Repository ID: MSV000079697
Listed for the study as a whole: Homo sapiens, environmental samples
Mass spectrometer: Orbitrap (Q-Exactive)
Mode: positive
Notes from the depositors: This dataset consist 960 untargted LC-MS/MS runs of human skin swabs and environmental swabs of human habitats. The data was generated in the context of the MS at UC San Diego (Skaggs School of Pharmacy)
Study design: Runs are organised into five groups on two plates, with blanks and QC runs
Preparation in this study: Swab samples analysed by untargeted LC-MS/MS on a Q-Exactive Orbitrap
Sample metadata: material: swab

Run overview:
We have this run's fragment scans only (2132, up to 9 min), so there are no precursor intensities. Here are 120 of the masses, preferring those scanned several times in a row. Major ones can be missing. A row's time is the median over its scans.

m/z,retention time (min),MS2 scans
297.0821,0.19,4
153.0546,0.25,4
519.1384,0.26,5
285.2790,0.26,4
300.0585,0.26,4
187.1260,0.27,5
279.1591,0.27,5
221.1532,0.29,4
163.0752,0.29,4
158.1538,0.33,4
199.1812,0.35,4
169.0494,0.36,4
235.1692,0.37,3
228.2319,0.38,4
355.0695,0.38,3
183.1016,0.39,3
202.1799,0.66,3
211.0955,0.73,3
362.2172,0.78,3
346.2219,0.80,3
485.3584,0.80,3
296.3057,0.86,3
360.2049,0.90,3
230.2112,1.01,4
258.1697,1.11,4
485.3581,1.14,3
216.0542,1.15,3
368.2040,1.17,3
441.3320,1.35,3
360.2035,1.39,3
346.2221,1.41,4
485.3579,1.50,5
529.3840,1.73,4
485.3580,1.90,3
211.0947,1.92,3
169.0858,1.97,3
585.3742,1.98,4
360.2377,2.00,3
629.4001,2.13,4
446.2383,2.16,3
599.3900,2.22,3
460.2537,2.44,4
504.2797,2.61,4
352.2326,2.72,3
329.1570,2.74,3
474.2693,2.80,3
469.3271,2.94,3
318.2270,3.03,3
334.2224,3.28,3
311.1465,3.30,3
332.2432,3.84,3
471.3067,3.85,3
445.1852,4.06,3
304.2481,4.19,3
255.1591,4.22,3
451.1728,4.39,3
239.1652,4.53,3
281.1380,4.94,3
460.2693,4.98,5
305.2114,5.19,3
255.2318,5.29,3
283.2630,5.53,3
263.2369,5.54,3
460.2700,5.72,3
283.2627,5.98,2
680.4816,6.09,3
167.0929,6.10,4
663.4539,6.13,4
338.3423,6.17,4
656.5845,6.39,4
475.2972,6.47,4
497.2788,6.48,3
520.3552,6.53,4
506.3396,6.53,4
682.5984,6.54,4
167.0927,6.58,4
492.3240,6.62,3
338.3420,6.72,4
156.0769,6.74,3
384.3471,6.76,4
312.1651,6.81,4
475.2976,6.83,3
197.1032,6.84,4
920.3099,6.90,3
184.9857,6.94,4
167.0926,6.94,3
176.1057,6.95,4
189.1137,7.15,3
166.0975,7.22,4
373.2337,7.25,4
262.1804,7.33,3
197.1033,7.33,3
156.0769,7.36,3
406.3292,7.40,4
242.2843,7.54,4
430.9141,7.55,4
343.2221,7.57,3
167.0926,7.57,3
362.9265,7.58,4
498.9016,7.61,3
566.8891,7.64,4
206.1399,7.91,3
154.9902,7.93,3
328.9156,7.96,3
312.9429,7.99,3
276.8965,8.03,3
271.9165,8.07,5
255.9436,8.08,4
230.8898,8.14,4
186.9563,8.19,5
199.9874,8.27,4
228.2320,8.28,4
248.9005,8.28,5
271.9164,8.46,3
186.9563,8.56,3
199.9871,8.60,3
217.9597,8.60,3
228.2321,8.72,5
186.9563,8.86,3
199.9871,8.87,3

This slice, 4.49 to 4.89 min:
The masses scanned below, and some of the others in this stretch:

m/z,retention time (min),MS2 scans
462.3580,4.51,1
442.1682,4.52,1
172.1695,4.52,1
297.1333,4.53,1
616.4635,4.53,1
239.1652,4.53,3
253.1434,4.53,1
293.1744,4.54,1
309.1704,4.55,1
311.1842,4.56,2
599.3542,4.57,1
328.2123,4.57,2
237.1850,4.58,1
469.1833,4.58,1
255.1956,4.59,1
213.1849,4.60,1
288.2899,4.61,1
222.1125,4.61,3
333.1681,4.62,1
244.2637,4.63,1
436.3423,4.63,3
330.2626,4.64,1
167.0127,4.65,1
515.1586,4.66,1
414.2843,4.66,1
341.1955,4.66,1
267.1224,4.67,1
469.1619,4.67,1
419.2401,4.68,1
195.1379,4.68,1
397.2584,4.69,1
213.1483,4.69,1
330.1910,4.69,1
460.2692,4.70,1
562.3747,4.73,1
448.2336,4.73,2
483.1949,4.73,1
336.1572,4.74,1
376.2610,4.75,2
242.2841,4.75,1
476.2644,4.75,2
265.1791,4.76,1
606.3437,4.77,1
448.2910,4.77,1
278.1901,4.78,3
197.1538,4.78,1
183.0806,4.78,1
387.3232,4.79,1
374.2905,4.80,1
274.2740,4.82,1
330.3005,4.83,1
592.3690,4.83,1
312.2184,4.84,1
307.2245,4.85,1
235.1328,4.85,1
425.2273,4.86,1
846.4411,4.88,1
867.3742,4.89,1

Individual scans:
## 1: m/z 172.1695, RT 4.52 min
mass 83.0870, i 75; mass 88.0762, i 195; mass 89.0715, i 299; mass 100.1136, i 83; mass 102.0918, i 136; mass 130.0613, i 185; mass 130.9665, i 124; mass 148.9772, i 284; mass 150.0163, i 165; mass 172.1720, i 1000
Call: By mass alone: 102.0918 C5H12NO+, 88.0762 C4H10NO+.

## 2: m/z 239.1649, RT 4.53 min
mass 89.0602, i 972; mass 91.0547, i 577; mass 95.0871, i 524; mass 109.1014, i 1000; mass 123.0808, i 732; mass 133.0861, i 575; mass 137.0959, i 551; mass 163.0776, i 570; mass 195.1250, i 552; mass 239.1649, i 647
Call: The ion is C14H23O3+.

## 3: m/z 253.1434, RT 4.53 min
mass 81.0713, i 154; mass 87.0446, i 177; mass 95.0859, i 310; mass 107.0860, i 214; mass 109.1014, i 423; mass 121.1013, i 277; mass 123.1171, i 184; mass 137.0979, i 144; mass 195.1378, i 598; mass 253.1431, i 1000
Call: Ion formula probably C14H21O4+.
Peaks: 253.1431 precursor; 195.1378 C12H19O2+; 121.1013 C9H13+; 109.1014 C8H13+; 107.0860 C8H11+; 95.0859 C7H11+; 87.0446 C4H7O2+

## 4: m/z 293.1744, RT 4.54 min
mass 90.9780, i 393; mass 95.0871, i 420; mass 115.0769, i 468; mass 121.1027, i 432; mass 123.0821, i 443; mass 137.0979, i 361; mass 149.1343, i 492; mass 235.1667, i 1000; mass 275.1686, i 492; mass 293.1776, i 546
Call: Ion formula probably C17H25O4+. Some main peaks are unassigned, so the spectrum may be mixed.

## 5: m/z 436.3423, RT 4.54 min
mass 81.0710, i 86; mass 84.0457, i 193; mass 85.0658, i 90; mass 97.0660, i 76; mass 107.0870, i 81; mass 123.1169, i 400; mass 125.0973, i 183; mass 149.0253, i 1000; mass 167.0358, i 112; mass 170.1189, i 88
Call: Ion formula probably C26H46NO4+.

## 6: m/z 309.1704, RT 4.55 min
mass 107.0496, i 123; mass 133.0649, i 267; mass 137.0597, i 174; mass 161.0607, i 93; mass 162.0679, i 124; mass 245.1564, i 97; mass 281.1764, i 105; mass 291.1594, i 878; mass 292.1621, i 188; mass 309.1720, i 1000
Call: Ion formula probably C17H25O5+.
Ranked candidates for C17H24O5 [M+H]+: 5-hydroxylasiodiplodin, COc1cc(O)cc2c1C(=O)OC(C)CC(O)CCCCC2: 0.14; none of these: 0.86
Peaks: 309.1720 precursor; 291.1594 C17H23O4+; 281.1764 C16H25O4+; 162.0679 C10H10O2+•; 161.0607 C10H9O2+; 137.0597 C8H9O2+; 133.0649 C9H9O+; 107.0496 C7H7O+

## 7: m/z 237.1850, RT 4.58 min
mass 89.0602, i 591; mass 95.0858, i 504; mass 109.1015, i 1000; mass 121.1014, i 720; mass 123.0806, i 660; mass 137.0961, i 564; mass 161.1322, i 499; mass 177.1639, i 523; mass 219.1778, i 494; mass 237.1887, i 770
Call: Ranked ion formulas (unconfirmed): C15H25O2+, score 0.76. If C15H25O2+: assigned product ions: 177.1639 C13H21+, 161.1322 C12H17+, 137.0961 C9H13O+, 123.0806 C8H11O+, 121.1014 C9H13+, 109.1015 C8H13+, 95.0858 C7H11+. Mass differences fit C2H4O2 to 177.1639.

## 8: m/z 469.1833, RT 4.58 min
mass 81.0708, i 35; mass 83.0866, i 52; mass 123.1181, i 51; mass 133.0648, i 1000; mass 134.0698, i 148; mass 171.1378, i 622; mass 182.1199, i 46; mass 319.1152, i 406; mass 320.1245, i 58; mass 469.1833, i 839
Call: Ion formula probably C24H30NaO8+. A better scan would help confirm this.
Ranked candidates for C24H30O8 [M+Na]+: CC=Cc1cc(OC)c(OC(C)C(OC(C)=O)c2cc(OC)c(O)c(OC)c2)c(OC)c1: 0.30; none of these: 0.70
Peaks: 469.1833 precursor; 319.1152 C15H20NaO6+; 171.1378 C10H19O2+; 133.0648 C9H9O+; 83.0866 C6H11+

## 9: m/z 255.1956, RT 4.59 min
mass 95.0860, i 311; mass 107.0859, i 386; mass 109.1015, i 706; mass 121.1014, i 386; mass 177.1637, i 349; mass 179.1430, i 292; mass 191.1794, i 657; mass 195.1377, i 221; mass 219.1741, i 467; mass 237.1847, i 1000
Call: The ion is C15H27O3+.
Peaks: 237.1847 C15H25O2+; 219.1741 C15H23O+; 195.1377 C12H19O2+; 191.1794 C14H23+; 179.1430 C12H19O+; 177.1637 C13H21+; 121.1014 C9H13+; 109.1015 C8H13+; 107.0859 C8H11+; 95.0860 C7H11+

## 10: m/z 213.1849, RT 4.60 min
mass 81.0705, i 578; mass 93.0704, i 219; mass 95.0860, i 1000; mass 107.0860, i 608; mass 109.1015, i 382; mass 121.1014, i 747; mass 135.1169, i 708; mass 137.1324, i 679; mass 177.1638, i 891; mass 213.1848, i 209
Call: Ion C13H25O2+, likely [M+H]+ of C13H24O2; structure open.
Peaks: 213.1848 precursor; 177.1638 C13H21+; 137.1324 C10H17+; 135.1169 C10H15+; 109.1015 C8H13+; 107.0860 C8H11+; 95.0860 C7H11+; 93.0704 C7H9+; 81.0705 C6H9+

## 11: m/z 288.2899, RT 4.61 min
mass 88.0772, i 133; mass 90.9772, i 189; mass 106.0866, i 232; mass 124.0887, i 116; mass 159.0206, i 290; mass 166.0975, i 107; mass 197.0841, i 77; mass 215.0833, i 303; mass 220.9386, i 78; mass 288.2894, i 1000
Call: The ion is C17H38NO2+.

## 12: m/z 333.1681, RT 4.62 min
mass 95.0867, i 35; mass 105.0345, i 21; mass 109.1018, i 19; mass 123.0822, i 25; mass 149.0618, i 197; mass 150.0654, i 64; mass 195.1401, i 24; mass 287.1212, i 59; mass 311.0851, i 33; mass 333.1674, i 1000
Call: By mass alone: 109.1018 C8H13+.

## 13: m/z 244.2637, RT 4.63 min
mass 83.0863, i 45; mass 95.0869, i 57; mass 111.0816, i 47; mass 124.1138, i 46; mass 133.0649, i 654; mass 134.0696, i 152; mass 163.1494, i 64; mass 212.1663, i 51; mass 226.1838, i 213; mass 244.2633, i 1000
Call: Ion formula probably C15H34NO+. A better scan would help confirm this.

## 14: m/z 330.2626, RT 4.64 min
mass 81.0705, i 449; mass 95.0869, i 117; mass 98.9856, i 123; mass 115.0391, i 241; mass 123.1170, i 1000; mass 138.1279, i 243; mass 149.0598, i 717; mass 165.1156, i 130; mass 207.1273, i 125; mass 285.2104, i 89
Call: Ion formula probably C18H36NO4+. A better scan would help confirm this.
Peaks: 165.1156 C10H15NO+•; 149.0598 C9H9O2+; 115.0391 C5H7O3+; 81.0705 C6H9+

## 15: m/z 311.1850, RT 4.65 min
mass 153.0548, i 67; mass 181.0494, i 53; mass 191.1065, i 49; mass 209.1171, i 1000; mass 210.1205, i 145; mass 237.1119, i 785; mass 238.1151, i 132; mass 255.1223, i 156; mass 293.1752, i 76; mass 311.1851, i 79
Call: Ion C17H27O5+, likely [M+H]+ of C17H26O5; structure open.
Peaks: 311.1851 precursor; 293.1752 C17H25O4+; 255.1223 C13H19O5+; 237.1119 C13H17O4+; 209.1171 C12H17O3+; 191.1065 C12H15O2+; 181.0494 C9H9O4+; 153.0548 C8H9O3+

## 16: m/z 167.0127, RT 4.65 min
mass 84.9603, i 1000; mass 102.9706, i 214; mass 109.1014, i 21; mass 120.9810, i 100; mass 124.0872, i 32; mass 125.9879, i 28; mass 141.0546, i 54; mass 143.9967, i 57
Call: Likely inorganic or metal-containing ion.

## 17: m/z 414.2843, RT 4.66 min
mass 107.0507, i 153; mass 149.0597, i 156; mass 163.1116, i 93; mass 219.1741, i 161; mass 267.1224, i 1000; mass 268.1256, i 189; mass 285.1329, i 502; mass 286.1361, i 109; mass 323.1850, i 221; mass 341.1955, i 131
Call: The ion is C22H40NO6+. Some main peaks are unassigned, so the spectrum may be mixed.

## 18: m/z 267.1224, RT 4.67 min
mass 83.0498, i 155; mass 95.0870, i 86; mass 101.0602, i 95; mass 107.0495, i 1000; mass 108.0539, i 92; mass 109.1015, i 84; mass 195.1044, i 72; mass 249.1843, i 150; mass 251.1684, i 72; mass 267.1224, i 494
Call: Ion formula probably C14H19O5+. A better scan would help confirm this.
Peaks: 267.1224 precursor; 109.1015 C8H13+; 107.0495 C7H7O+; 101.0602 C5H9O2+; 83.0498 C5H7O+

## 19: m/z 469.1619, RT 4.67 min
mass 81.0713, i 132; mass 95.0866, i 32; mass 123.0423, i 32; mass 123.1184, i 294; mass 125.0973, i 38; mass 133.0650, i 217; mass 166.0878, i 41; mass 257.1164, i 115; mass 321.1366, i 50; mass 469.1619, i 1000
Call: Ion formula probably C24H30KO7+. This ion alone may not settle the call.

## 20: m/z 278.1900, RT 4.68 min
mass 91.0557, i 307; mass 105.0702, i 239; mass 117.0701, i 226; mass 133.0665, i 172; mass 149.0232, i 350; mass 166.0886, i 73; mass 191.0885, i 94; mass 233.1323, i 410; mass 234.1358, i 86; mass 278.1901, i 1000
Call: The ion is C20H24N+. A better scan would help confirm this.

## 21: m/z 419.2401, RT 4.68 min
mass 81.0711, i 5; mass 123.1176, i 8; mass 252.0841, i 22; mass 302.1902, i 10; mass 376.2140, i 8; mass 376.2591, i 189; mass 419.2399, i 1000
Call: The ion is C22H36NaO6+. This ion alone may not settle the call.

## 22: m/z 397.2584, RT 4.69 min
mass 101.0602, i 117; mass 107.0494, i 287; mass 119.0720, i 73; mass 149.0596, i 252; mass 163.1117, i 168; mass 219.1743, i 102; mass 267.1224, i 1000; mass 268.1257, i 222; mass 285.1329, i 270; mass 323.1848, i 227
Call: [M+H]+ of C22H36O6, probably CC(C)(C)c1cc(CCC(=O)OCC(CO)(CO)CO)cc(C(C)(C)C)c1O.
Ranked candidates for C22H36O6 [M+H]+: CC(C)(C)c1cc(CCC(=O)OCC(CO)(CO)CO)cc(C(C)(C)C)c1O: 0.70; CC(C)(C)c1cc(CCC(=O)C(O)C(CO)(CO)CO)cc(C(C)(C)C)c1O: 0.03; none of these: 0.27
Peaks: 323.1848 C18H27O5+; 285.1329 C14H21O6+; 267.1224 C14H19O5+; 219.1743 C15H23O+; 163.1117 C11H15O+; 149.0596 C9H9O2+; 107.0494 C7H7O+ hydroxybenzyl; 101.0602 C5H9O2+

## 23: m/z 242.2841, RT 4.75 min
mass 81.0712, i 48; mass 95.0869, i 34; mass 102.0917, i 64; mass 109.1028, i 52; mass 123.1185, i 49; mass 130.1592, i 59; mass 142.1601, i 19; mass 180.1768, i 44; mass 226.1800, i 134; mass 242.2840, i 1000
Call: Ion formula probably C16H36N+.

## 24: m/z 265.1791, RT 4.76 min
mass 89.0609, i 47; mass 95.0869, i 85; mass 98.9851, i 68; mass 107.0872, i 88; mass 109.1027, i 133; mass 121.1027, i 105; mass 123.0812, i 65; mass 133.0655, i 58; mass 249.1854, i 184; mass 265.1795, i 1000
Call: Ion formula probably C16H25O3+.

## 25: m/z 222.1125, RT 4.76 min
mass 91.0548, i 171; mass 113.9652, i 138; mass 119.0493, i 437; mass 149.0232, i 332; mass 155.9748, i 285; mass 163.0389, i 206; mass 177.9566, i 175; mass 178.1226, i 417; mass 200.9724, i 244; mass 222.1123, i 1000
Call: Ion formula probably C12H16NO3+.

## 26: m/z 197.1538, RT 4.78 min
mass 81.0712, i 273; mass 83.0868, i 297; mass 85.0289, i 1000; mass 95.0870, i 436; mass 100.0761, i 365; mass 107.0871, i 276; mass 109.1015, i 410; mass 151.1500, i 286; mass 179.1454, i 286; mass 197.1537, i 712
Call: The ion is C12H21O2+. A better scan would help confirm this.

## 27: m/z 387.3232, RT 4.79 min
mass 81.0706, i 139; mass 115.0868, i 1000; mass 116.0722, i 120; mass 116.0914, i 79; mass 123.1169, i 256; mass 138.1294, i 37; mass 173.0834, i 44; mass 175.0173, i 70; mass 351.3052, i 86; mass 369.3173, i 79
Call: Ion formula probably C21H43N2O4+. A better scan would help confirm this.
Peaks: 115.0868 C5H11N2O+; 81.0706 C6H9+

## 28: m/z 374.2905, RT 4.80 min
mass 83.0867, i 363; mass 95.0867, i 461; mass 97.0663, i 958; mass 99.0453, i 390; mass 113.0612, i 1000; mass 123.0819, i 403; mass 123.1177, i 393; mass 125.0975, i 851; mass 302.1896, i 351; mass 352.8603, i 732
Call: Ion formula probably C20H40NO5+.

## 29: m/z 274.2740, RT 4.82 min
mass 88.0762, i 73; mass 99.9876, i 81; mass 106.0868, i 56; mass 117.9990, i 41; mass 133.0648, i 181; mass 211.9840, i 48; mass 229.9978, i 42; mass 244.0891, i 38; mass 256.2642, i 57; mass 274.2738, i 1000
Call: The ion is C16H36NO2+.

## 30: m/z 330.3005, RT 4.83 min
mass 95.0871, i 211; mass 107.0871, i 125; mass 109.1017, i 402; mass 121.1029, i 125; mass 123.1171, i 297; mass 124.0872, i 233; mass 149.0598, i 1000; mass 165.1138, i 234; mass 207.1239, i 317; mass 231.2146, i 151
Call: Ion formula probably C19H40NO3+.

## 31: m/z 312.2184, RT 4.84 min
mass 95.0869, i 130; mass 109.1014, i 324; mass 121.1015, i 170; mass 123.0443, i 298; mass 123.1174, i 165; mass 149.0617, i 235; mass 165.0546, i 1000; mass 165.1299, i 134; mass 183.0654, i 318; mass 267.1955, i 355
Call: Ion formula probably C17H30NO4+. A better scan would help confirm this.
Peaks: 267.1955 C16H27O3+; 183.0654 C9H11O4+; 165.0546 C9H9O3+; 123.0443 C7H7O2+; 121.1015 C9H13+; 109.1014 C8H13+

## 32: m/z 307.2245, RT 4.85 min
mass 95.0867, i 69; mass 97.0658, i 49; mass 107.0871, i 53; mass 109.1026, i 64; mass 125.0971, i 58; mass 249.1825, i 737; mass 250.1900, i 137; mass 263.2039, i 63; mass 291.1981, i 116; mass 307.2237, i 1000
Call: Ion formula probably C17H32NaO3+.
Ranked candidates for C17H32O3 [M+Na]+: 2-tetradecyloxirane-2-carboxylic acid, CCCCCCCCCCCCCCC1(C(=O)O)CO1: 0.23; methyl 3-oxohexadecanoate, CCCCCCCCCCCCCC(=O)CC(=O)OC: 0.04; C=CC(C)(O)CC1OC(C)(C)OC1CCCCCCC: 0.04; none of these: 0.69
Peaks: 307.2237 precursor; 249.1825 C14H26NaO2+; 125.0971 C8H13O+; 97.0658 C6H9O+; 95.0867 C7H11+

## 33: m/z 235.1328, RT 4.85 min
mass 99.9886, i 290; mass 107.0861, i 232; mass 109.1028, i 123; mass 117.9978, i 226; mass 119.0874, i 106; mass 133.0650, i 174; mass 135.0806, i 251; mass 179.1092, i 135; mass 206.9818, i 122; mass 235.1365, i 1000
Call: By mass alone: 107.0861 C8H11+.

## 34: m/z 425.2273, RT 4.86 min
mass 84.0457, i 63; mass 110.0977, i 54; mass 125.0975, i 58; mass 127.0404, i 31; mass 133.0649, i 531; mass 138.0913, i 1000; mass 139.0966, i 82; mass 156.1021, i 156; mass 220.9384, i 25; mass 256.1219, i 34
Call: Ion formula probably C24H34NaO5+. This ion alone may not settle the call. Some main peaks are unassigned, so the spectrum may be mixed.

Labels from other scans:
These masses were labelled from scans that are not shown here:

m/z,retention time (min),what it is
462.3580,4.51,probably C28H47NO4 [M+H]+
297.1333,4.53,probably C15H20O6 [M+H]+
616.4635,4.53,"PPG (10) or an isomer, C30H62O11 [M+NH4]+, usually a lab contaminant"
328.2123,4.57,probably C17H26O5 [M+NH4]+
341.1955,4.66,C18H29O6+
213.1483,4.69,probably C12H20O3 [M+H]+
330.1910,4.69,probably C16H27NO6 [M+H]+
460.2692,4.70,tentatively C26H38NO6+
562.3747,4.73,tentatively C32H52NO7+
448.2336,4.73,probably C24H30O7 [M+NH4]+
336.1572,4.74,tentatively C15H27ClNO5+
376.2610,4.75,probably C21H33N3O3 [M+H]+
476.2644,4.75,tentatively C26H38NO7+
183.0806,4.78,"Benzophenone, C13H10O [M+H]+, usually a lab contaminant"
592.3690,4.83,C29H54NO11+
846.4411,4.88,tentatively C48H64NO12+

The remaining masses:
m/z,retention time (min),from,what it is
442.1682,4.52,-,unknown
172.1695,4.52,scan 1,unknown
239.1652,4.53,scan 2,probably C14H23O3+
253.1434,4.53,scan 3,tentatively C14H21O4+
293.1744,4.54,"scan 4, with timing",probably [M+H-H2O]+ of the molecule that gives 328.2123 (C17H26O5)
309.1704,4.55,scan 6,tentatively C17H25O5+
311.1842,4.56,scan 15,probably C17H26O5 [M+H]+
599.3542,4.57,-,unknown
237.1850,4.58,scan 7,unknown
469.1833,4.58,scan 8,tentatively C24H30NaO8+
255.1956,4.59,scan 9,C15H27O3+
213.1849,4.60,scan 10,probably C13H24O2 [M+H]+
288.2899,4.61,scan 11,probably C17H38NO2+
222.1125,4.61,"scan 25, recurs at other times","tentatively C12H16NO3+ (perhaps background, or a peak's tail)"
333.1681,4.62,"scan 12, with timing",probably [M+Na]+ of the molecule that gives 328.2123 (C17H26O5)
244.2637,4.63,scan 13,tentatively C15H34NO+
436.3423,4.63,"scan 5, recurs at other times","tentatively C26H46NO4+ (perhaps background, or a peak's tail)"
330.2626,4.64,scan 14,tentatively C18H36NO4+
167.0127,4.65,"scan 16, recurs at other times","probably an inorganic or metal-containing ion (perhaps background, or a peak's tail)"
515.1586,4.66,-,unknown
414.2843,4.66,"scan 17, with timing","probably [M+NH4]+ of the molecule that gives 397.2584 (C22H36O6), usually a lab contaminant"
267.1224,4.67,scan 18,tentatively C14H19O5+
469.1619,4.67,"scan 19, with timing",probably [M+K]+ of the molecule that gives 448.2336 (C24H30O7)
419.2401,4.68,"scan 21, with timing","probably [M+Na]+ of the molecule that gives 397.2584 (C22H36O6), usually a lab contaminant"
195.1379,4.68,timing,probably [M+H-H2O]+ of the molecule that gives 213.1483 (C12H20O3)
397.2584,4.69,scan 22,"likely CC(C)(C)c1cc(CCC(=O)OCC(CO)(CO)CO)cc(C(C)(C)C)c1O, C22H36O6 [M+H]+, usually a lab contaminant"
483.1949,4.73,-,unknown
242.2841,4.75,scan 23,tentatively C16H36N+
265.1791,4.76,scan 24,tentatively C16H25O3+
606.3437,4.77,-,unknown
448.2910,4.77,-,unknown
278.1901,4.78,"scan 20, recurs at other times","probably C20H24N+ (perhaps background, or a peak's tail)"
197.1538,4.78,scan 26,probably C12H21O2+
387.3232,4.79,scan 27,tentatively C21H43N2O4+
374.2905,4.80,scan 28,tentatively C20H40NO5+
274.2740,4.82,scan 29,probably C16H36NO2+
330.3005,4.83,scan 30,tentatively C19H40NO3+
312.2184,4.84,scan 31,tentatively C17H30NO4+
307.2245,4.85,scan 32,tentatively C17H32NaO3+
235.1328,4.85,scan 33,unknown
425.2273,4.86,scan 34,tentatively C24H34NaO5+ (the spectrum may be mixed)
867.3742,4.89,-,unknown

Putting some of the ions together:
- At 4.57 min, 3 masses probably come from one molecule, C17H26O5: 328.2123 [M+NH4]+, 333.1681 [M+Na]+ and 293.1744 [M+H-H2O]+.
- At 4.69 min, 3 masses probably come from one molecule, likely CC(C)(C)c1cc(CCC(=O)OCC(CO)(CO)CO)cc(C(C)(C)C)c1O (C22H36O6), usually a lab contaminant: 397.2584 [M+H]+, 419.2401 [M+Na]+ and 414.2843 [M+NH4]+.
- At 4.69 min, 2 masses probably come from one molecule, C12H20O3: 213.1483 [M+H]+ and 195.1379 [M+H-H2O]+.
- At 4.73 min, 2 masses probably come from one molecule, C24H30O7: 448.2336 [M+NH4]+ and 469.1619 [M+K]+.